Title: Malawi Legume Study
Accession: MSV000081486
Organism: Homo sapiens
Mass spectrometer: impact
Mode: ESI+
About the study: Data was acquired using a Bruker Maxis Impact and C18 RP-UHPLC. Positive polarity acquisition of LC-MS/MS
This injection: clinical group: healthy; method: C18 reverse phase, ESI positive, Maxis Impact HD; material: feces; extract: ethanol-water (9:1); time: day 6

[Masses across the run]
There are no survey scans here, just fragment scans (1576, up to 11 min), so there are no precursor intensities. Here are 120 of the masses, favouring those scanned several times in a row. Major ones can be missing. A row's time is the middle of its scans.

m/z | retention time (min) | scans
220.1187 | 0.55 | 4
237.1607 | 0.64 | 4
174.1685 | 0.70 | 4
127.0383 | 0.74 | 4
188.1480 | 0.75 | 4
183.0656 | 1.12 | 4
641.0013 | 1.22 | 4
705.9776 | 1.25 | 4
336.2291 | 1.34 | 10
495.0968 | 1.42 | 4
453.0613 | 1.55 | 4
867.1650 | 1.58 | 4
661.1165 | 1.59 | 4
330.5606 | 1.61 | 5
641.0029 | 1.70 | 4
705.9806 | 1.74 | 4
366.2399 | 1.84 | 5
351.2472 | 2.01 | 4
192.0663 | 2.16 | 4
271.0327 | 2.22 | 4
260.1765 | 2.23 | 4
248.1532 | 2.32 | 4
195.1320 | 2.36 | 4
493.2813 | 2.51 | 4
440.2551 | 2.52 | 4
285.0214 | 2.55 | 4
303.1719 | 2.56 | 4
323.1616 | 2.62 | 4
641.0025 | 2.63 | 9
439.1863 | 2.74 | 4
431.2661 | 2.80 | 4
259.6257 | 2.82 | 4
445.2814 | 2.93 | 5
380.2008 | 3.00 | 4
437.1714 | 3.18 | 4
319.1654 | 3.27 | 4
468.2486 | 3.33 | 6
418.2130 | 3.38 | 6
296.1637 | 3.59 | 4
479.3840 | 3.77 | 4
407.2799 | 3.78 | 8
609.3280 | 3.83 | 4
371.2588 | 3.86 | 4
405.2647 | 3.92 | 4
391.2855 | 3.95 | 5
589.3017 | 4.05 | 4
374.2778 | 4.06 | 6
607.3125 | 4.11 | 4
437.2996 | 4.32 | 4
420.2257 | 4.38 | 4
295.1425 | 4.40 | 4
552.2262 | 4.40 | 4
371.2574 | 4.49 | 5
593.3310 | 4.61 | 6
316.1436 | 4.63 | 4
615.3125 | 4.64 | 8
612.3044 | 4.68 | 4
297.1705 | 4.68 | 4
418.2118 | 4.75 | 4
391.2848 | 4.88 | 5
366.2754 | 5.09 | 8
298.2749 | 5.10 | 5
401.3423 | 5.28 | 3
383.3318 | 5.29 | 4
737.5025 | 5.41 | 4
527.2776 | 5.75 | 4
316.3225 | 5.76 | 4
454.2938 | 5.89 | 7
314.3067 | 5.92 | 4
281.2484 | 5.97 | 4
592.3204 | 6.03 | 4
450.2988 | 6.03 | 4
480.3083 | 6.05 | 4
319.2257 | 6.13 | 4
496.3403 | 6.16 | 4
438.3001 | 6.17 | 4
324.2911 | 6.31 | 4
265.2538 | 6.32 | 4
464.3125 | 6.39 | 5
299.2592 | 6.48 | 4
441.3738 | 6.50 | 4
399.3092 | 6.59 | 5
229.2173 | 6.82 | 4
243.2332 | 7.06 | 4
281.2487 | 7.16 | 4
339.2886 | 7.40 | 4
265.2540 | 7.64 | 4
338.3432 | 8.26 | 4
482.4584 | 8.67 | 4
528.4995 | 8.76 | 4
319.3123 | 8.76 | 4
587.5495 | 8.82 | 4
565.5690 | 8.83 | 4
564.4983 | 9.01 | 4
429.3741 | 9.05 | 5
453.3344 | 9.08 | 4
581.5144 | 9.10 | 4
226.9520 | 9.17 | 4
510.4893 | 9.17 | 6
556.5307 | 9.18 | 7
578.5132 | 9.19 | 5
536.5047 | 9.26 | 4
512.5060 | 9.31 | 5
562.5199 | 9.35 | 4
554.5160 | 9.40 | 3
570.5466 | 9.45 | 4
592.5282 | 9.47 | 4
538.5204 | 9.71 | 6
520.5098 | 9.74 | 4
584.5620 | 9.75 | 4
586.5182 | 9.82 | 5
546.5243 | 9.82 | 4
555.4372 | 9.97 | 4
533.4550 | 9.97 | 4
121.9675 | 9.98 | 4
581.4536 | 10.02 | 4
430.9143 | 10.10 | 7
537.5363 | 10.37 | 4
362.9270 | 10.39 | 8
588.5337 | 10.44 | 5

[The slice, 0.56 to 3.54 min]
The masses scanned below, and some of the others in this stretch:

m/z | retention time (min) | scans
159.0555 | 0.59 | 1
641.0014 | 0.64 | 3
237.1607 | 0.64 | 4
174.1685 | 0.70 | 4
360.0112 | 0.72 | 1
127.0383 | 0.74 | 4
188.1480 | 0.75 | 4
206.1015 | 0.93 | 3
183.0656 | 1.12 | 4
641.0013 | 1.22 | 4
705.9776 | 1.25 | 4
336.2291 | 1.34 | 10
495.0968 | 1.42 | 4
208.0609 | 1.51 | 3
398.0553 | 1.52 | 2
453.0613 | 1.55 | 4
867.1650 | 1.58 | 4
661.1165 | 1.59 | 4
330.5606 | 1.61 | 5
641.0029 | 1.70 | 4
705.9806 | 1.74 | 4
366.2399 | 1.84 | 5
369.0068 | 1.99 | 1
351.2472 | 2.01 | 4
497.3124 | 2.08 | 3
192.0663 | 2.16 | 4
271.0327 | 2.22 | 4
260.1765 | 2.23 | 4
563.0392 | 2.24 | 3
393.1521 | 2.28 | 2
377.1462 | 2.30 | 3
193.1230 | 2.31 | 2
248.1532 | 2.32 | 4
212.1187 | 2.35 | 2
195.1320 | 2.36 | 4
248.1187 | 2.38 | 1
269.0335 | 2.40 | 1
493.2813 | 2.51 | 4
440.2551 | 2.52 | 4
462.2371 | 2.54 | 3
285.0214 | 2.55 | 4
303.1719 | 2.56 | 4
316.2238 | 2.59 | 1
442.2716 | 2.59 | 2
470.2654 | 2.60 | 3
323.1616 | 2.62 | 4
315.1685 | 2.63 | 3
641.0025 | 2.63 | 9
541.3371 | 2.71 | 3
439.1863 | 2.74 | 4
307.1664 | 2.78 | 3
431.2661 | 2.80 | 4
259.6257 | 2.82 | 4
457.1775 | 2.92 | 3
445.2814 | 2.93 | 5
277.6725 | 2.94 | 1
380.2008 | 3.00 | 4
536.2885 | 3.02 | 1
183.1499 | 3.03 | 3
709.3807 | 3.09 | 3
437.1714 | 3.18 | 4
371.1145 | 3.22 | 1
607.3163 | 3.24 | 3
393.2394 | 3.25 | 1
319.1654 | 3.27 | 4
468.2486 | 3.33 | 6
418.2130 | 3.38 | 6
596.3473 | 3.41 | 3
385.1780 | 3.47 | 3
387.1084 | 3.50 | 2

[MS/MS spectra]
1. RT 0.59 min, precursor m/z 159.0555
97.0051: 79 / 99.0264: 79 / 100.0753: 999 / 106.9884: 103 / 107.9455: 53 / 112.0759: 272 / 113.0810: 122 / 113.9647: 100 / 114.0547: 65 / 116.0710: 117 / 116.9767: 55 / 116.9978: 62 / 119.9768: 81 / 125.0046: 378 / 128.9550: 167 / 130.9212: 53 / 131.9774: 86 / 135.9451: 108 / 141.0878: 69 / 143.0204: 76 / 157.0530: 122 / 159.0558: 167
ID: Unknown.

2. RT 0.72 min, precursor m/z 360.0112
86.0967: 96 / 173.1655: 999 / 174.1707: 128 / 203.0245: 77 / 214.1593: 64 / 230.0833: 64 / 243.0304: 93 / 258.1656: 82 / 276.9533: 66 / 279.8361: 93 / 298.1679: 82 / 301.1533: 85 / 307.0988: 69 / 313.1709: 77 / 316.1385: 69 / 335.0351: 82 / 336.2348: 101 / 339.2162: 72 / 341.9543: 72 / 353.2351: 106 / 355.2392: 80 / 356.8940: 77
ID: By mass alone: 86.0967 C5H12N+.

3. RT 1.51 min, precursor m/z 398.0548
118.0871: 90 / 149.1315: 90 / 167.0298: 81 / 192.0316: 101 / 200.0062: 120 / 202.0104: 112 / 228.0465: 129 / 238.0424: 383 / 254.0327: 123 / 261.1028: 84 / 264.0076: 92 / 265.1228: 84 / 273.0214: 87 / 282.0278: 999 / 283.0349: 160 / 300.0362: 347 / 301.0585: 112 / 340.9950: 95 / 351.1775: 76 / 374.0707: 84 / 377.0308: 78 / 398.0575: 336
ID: Candidate ion formulas, none certain: C15H16F3KN3O2S+, score 0.51. If right, neutral C15H16F3N3O2S, [M+K]+. Under C15H16F3KN3O2S+: assigned product ions: 340.9950 C12H9F3KN2O2S+, 118.0871 C5H12NO2+.

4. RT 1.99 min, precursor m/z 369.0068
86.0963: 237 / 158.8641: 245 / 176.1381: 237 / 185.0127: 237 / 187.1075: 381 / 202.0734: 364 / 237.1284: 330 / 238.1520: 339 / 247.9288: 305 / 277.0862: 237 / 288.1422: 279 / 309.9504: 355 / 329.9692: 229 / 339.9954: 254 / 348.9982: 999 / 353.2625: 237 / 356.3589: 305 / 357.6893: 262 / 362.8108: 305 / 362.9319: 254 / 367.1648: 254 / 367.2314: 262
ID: Precursor loses HF to 348.9982. By mass alone: 86.0963 C5H12N+. Possible markers: 86.0963 (leucine or isoleucine immonium).

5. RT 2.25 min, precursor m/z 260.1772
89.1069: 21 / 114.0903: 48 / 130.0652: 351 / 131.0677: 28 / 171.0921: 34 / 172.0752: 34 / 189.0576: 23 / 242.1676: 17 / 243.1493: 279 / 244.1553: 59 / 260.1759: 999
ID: Precursor loses NH3 to 243.1493. C15H22N3O+; most likely C15H21N3O as [M+H]+. No structure assigned.

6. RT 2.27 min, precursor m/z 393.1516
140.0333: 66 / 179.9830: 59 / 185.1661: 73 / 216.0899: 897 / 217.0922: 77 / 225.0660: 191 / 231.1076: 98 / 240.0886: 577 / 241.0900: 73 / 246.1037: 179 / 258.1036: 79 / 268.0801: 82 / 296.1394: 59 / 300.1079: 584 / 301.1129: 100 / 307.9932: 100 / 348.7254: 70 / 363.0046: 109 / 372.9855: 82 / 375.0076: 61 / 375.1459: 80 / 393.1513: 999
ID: C16H21N6O6+; most likely C16H20N6O6 as [M+H]+. No structure assigned. This scan alone may not settle the call.
Candidates for C16H20N6O6 [M+H]+, with the chance of each:
COC(=O)NC(C(=O)OC)C(O)Cc1c(C)nc2n(C)c3nc[nH]c3c(=O)n12: 0.28
something else: 0.72

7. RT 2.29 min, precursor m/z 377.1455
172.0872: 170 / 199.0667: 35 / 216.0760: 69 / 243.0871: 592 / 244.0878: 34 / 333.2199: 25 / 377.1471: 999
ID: Peaks explained: 216.0760 C11H10N3O2+, 172.0872 C10H10N3+. Likely Riboflavin, Cc1cc2nc3c(=O)[nH]c(=O)nc-3n(CC(O)C(O)C(O)CO)c2cc1C (C17H20N4O6, [M+H]+).
Candidates for C17H20N4O6 [M+H]+, with the chance of each:
Riboflavin, Cc1cc2nc3c(=O)[nH]c(=O)nc-3n(CC(O)C(O)C(O)CO)c2cc1C: 0.90
something else: 0.10

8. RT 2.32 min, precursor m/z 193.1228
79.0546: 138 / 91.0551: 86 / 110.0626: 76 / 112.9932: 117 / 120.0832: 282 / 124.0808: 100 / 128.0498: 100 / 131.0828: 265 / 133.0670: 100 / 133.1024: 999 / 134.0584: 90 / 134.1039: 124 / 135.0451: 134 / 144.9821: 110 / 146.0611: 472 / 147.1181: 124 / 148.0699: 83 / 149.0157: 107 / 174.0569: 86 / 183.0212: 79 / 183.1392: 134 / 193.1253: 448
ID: Fragments: 91.0551 C7H7+, 79.0546 C6H7+. C12H17O2+; most likely C12H16O2 as [M+H]+. No structure assigned.

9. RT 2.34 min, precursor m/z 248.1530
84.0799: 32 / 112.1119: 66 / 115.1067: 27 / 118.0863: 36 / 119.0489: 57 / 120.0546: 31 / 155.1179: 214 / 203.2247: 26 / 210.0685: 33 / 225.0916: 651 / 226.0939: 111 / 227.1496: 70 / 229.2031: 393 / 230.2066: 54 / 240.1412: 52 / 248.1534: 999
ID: By mass alone: 112.1119 C7H14N+.

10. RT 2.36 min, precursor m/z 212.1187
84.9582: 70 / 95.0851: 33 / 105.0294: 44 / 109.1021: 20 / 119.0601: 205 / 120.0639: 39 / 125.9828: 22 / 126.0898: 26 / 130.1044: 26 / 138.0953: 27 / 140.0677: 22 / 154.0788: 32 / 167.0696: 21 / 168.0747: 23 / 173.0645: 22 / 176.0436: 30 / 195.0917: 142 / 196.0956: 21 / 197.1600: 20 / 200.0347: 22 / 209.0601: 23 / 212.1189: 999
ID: Precursor loses NH3 to 195.0917. Fragments: 195.0917 C13H11N2+, 119.0601 C7H7N2+, 95.0851 C7H11+. C13H14N3+; most likely C13H13N3 as [M+H]+. No structure assigned.

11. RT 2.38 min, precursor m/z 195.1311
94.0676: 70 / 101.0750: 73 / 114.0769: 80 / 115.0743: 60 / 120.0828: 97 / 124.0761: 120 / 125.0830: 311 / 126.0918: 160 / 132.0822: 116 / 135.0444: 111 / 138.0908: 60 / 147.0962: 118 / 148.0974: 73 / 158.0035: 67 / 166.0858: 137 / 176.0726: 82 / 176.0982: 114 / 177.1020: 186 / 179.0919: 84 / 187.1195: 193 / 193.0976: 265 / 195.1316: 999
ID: No confident match or formula.

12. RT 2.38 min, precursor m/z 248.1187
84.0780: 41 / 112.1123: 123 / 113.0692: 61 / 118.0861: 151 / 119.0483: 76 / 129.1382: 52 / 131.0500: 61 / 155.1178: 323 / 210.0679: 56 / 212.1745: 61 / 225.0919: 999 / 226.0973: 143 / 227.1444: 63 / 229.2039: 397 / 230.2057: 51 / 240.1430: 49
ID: By mass alone: 129.1382 C7H17N2+.

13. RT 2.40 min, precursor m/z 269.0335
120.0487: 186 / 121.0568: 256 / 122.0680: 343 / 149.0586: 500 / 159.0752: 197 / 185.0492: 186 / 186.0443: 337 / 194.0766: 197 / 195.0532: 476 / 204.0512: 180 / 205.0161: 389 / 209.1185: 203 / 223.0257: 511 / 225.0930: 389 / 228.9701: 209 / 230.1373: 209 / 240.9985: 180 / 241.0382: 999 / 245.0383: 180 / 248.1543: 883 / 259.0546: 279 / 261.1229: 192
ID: Precursor loses CO to 241.0382, CH2O2 + H2O to 205.0161.

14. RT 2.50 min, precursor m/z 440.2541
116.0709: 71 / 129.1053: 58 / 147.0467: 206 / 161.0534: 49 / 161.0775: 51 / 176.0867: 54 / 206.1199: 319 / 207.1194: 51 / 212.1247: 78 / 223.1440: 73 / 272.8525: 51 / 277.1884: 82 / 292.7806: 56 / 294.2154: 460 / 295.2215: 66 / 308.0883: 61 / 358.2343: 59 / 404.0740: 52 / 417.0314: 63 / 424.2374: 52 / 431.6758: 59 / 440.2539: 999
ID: Fragment formulas: 223.1440 C12H19N2O2+, 116.0709 C5H10NO2+. C25H34N3O4+; most likely C25H33N3O4 as [M+H]+. No structure assigned.

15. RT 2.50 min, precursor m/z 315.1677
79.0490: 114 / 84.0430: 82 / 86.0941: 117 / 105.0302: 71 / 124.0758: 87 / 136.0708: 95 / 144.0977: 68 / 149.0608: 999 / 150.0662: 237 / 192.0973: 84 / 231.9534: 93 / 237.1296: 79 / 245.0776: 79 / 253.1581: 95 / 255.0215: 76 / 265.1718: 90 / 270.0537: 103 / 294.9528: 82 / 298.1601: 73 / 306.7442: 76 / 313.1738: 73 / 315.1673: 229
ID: Best ion formula, uncertain: C16H24N2NaO3+. This scan alone may not settle the call.

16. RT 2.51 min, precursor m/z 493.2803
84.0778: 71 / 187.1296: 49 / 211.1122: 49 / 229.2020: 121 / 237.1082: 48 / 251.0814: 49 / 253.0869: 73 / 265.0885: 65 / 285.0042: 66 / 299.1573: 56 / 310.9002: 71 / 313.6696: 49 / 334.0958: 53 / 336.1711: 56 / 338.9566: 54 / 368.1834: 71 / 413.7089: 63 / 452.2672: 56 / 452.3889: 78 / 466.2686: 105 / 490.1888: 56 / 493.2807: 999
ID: Precursor loses HCN to 466.2686. [M+H]+ of C28H36N4O4; a weak lead is O=C1C2c3cc(ccc3OC2c2ccc(O)cc2)C2CC(O)=NCCCN1CCCCNCCCN2 or something close to it. This scan alone may not settle the call.
Candidates for C28H36N4O4 [M+H]+, with the chance of each:
O=C1C2c3cc(ccc3OC2c2ccc(O)cc2)C2CC(O)=NCCCN1CCCCNCCCN2: 0.30
O=C1CC2NCCCCNCCCN(CCCN1)C(=O)C1c3cc2ccc3OC1c1ccc(O)cc1: 0.07
O=C1CC2NCCCNCCCCN(CCCN1)C(=O)C=Cc1ccc(O)c(c1)Oc1ccc2cc1: 0.06
O=C1CC2NCCCNCCCCN(CCCN1)C(=O)C1c3c(cccc32)OC1c1ccc(O)cc1: 0.05
something else: 0.52

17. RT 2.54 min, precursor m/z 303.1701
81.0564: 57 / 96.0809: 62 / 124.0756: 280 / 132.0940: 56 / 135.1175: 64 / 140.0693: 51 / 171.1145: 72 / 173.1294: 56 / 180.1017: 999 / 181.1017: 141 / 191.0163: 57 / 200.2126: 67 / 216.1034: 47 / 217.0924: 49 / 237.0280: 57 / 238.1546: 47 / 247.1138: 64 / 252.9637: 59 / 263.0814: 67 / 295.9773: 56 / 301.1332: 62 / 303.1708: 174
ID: Best ion formula, uncertain: C17H23N2O3+.

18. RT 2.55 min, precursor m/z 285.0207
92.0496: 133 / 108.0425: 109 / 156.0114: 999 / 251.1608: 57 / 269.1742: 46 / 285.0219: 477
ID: Peaks explained: 156.0114 C6H6NO2S+, 92.0496 C6H6N+. Likely Sulfachloropyridazine, Nc1ccc(S(=O)(=O)Nc2ccc(Cl)nn2)cc1 (C10H9ClN4O2S, [M+H]+).
Candidates for C10H9ClN4O2S [M+H]+, with the chance of each:
Sulfachloropyridazine, Nc1ccc(S(=O)(=O)Nc2ccc(Cl)nn2)cc1: 0.73
Sulfaclozine, Nc1ccc(S(=O)(=O)Nc2cncc(Cl)n2)cc1: 0.09
something else: 0.18

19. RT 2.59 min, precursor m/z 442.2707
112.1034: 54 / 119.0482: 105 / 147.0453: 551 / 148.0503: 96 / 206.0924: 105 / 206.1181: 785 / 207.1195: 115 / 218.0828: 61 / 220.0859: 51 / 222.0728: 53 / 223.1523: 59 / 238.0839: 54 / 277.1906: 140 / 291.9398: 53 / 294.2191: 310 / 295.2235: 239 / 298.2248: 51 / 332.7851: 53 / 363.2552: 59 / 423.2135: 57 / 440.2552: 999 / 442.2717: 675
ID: Best ion formula, uncertain: C25H36N3O4+. This scan alone may not settle the call.

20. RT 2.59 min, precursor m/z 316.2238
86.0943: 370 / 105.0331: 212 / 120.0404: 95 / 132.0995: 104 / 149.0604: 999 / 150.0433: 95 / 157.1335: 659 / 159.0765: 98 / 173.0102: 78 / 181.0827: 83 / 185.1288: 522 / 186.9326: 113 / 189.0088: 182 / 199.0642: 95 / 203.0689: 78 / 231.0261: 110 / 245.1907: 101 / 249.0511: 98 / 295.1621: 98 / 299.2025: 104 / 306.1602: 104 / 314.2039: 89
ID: Fragment formulas: 185.1288 C9H17N2O2+, 157.1335 C8H17N2O+, 149.0604 C9H9O2+, 105.0331 C7H5O+. C15H30N3O4+; most likely C15H29N3O4 as [M+H]+. No structure assigned.
Candidates for C15H29N3O4 [M+H]+, with the chance of each:
Ala-Leu-Leu, CC(C)CC(NC(=O)C(CC(C)C)NC(=O)C(C)N)C(=O)O: 0.07
Leu-Ala-Leu, CC(C)CC(N)C(=O)NC(C)C(=O)NC(CC(C)C)C(=O)O: 0.07
Ala-Ile-Ile, CCC(C)C(NC(=O)C(NC(=O)C(C)N)C(C)CC)C(=O)O: 0.05
Ala-Ile-Leu, CCC(C)C(NC(=O)C(C)N)C(=O)NC(CC(C)C)C(=O)O: 0.05
Ala-Leu-Ile, CCC(C)C(NC(=O)C(CC(C)C)NC(=O)C(C)N)C(=O)O: 0.04
something else: 0.72

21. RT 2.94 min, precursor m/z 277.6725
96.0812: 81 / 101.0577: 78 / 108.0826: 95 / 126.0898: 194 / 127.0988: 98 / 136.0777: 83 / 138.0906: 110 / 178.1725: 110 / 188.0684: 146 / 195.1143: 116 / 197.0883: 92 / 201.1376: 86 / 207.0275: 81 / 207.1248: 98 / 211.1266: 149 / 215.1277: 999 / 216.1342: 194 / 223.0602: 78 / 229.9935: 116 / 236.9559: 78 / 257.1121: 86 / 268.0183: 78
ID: No confident match or formula.

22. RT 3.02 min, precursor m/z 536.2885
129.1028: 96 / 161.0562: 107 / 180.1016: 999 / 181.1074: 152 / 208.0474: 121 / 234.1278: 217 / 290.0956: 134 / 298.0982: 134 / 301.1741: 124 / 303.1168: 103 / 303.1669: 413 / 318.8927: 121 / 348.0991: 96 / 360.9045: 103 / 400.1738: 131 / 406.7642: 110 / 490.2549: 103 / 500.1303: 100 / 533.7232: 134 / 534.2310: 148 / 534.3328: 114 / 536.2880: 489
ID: By mass alone: 129.1028 C6H13N2O+.

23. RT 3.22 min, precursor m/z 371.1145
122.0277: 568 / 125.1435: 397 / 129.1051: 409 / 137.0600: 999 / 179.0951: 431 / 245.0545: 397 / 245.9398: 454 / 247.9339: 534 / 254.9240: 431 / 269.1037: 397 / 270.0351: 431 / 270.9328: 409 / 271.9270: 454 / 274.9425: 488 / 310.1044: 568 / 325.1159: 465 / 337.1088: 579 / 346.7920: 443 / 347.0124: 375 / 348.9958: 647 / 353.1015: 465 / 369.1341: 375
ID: Precursor loses H2O to 353.1015. Assigned ions: 353.1015 C20H17O6+, 137.0600 C8H9O2+. Best ion formula, uncertain: C20H19O7+. Much of the strong signal is not assigned to this ion.

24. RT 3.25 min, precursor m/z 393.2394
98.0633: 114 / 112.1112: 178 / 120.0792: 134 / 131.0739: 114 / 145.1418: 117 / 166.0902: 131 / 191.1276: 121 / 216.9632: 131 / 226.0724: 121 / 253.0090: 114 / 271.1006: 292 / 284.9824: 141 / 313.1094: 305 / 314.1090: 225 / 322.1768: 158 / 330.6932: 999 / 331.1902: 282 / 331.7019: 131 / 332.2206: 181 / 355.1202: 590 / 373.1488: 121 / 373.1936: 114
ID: By mass alone: 112.1112 C7H14N+.

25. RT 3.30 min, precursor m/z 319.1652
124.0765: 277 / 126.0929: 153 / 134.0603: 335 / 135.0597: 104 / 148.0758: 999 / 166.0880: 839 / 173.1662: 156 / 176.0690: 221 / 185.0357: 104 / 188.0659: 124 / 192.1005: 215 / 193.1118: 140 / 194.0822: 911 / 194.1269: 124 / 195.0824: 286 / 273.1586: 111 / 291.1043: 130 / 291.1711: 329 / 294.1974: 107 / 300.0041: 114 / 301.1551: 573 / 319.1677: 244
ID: Precursor loses H2O to 301.1551, CH2O2 to 273.1586. C17H23N2O4+; most likely C17H22N2O4 as [M+H]+. No structure assigned. This scan alone may not settle the call.
Candidates for C17H22N2O4 [M+H]+, with the chance of each:
CCc1c(Cc2[nH]c(C(=O)O)c(C)c2CC)[nH]c(C(=O)O)c1C: 0.22
CCc1c(Cc2[nH]c(C(=O)O)c(CC)c2C)[nH]c(C(=O)O)c1C: 0.03
something else: 0.75

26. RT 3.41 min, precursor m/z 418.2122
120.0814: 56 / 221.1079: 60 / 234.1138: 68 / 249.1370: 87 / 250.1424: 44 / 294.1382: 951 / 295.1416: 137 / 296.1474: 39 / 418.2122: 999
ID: Best ion formula, uncertain: C25H28N3O3+. This scan alone may not settle the call.

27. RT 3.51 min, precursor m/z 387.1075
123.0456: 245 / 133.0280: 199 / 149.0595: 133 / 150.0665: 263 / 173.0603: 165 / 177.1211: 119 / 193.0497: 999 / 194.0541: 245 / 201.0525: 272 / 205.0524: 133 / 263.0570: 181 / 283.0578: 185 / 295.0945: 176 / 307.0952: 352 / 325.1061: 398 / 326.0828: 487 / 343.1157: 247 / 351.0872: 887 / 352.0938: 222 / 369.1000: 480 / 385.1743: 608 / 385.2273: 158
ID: Precursor loses CO2 to 343.1157. Assigned product ions: 351.0872 C20H15O6+, 325.1061 C19H17O5+, 307.0952 C19H15O4+, 193.0497 C10H9O4+. [M+H]+ of C20H18O8; a weak lead is DCA-CC, COc1cc(C2Oc3c(OC)cc(C=CC(=O)O)cc3C2C(=O)O)ccc1O or something close to it.
Candidates for C20H18O8 [M+H]+, with the chance of each:
DCA-CC, COc1cc(C2Oc3c(OC)cc(C=CC(=O)O)cc3C2C(=O)O)ccc1O: 0.32
8,5'-Diferulic acid, COc1cc(C=C(C(=O)O)c2cc(C=CC(=O)O)cc(OC)c2O)ccc1O: 0.08
COc1cc(C=CC(=O)O)ccc1Oc1cc(C=CC(=O)O)cc(OC)c1O: 0.06
COc1ccc(C=C(Oc2ccc(C=CC(=O)O)cc2OC)C(=O)O)cc1O: 0.05
COc1cc(C=CC(=O)O)ccc1Oc1c(C=CC(=O)O)ccc(O)c1OC: 0.05
something else: 0.44

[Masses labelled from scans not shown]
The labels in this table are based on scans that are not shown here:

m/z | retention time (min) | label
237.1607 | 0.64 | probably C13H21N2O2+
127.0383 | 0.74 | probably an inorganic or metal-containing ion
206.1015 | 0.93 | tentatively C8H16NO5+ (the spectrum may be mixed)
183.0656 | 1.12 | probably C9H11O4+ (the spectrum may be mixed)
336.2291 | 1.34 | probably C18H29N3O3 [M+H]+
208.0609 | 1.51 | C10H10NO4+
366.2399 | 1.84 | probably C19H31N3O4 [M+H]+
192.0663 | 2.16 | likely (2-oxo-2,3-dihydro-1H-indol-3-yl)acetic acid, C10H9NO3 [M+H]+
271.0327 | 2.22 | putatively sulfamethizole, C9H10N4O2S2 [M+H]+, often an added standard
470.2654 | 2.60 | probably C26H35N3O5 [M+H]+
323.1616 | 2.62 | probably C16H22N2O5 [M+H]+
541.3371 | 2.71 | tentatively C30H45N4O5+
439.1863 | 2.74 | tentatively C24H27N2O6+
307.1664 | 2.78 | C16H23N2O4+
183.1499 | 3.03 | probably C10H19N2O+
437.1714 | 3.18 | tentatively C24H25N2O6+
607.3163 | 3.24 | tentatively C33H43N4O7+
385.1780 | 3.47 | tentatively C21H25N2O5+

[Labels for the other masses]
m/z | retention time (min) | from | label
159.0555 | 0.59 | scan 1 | unknown
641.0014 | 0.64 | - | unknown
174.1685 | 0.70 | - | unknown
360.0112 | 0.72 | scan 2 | unknown
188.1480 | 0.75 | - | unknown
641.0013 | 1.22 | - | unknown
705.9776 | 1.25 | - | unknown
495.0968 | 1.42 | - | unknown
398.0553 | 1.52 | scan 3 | unknown
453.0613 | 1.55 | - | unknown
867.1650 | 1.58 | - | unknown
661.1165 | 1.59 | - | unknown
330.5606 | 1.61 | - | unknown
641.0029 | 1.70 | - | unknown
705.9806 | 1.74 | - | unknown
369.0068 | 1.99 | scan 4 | unknown
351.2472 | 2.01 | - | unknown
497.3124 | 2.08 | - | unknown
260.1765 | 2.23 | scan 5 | probably C15H21N3O [M+H]+
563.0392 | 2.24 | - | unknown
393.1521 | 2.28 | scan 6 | probably C16H20N6O6 [M+H]+
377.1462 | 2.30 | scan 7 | likely Riboflavin, C17H20N4O6 [M+H]+
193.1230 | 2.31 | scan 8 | probably C12H16O2 [M+H]+
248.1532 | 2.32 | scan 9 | unknown
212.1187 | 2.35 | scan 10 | probably C13H13N3 [M+H]+
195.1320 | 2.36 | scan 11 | unknown
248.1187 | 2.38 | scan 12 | unknown
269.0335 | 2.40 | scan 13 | unknown
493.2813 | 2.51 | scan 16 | tentatively O=C1C2c3cc(ccc3OC2c2ccc(O)cc2)C2CC(O)=NCCCN1CCCCNCCCN2 or an isomer, C28H36N4O4 [M+H]+
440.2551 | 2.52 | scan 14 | probably C25H33N3O4 [M+H]+
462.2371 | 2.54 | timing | probably [M+Na]+ of the molecule that gives 440.2551 (C25H33N3O4)
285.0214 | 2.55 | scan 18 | likely Sulfachloropyridazine, C10H9ClN4O2S [M+H]+, often an added standard
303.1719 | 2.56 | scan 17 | tentatively C17H23N2O3+
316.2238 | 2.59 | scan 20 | probably C15H29N3O4 [M+H]+
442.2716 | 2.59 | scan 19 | tentatively C25H36N3O4+
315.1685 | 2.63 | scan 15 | tentatively C16H24N2NaO3+
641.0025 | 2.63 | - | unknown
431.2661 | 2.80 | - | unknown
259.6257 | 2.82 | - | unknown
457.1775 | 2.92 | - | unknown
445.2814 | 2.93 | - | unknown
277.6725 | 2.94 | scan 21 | unknown
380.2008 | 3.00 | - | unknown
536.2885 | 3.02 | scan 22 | unknown
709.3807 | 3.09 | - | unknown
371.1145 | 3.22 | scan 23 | tentatively C20H19O7+ (the spectrum may be mixed)
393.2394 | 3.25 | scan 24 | unknown
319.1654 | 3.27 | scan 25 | probably C17H22N2O4 [M+H]+
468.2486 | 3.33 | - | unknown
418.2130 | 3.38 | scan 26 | tentatively C25H28N3O3+
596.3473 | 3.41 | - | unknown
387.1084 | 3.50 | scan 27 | tentatively DCA-CC or an isomer, C20H18O8 [M+H]+

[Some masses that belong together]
- At 2.52 min, 2 masses probably come from one molecule, C25H33N3O4: 440.2551 [M+H]+ and 462.2371 [M+Na]+.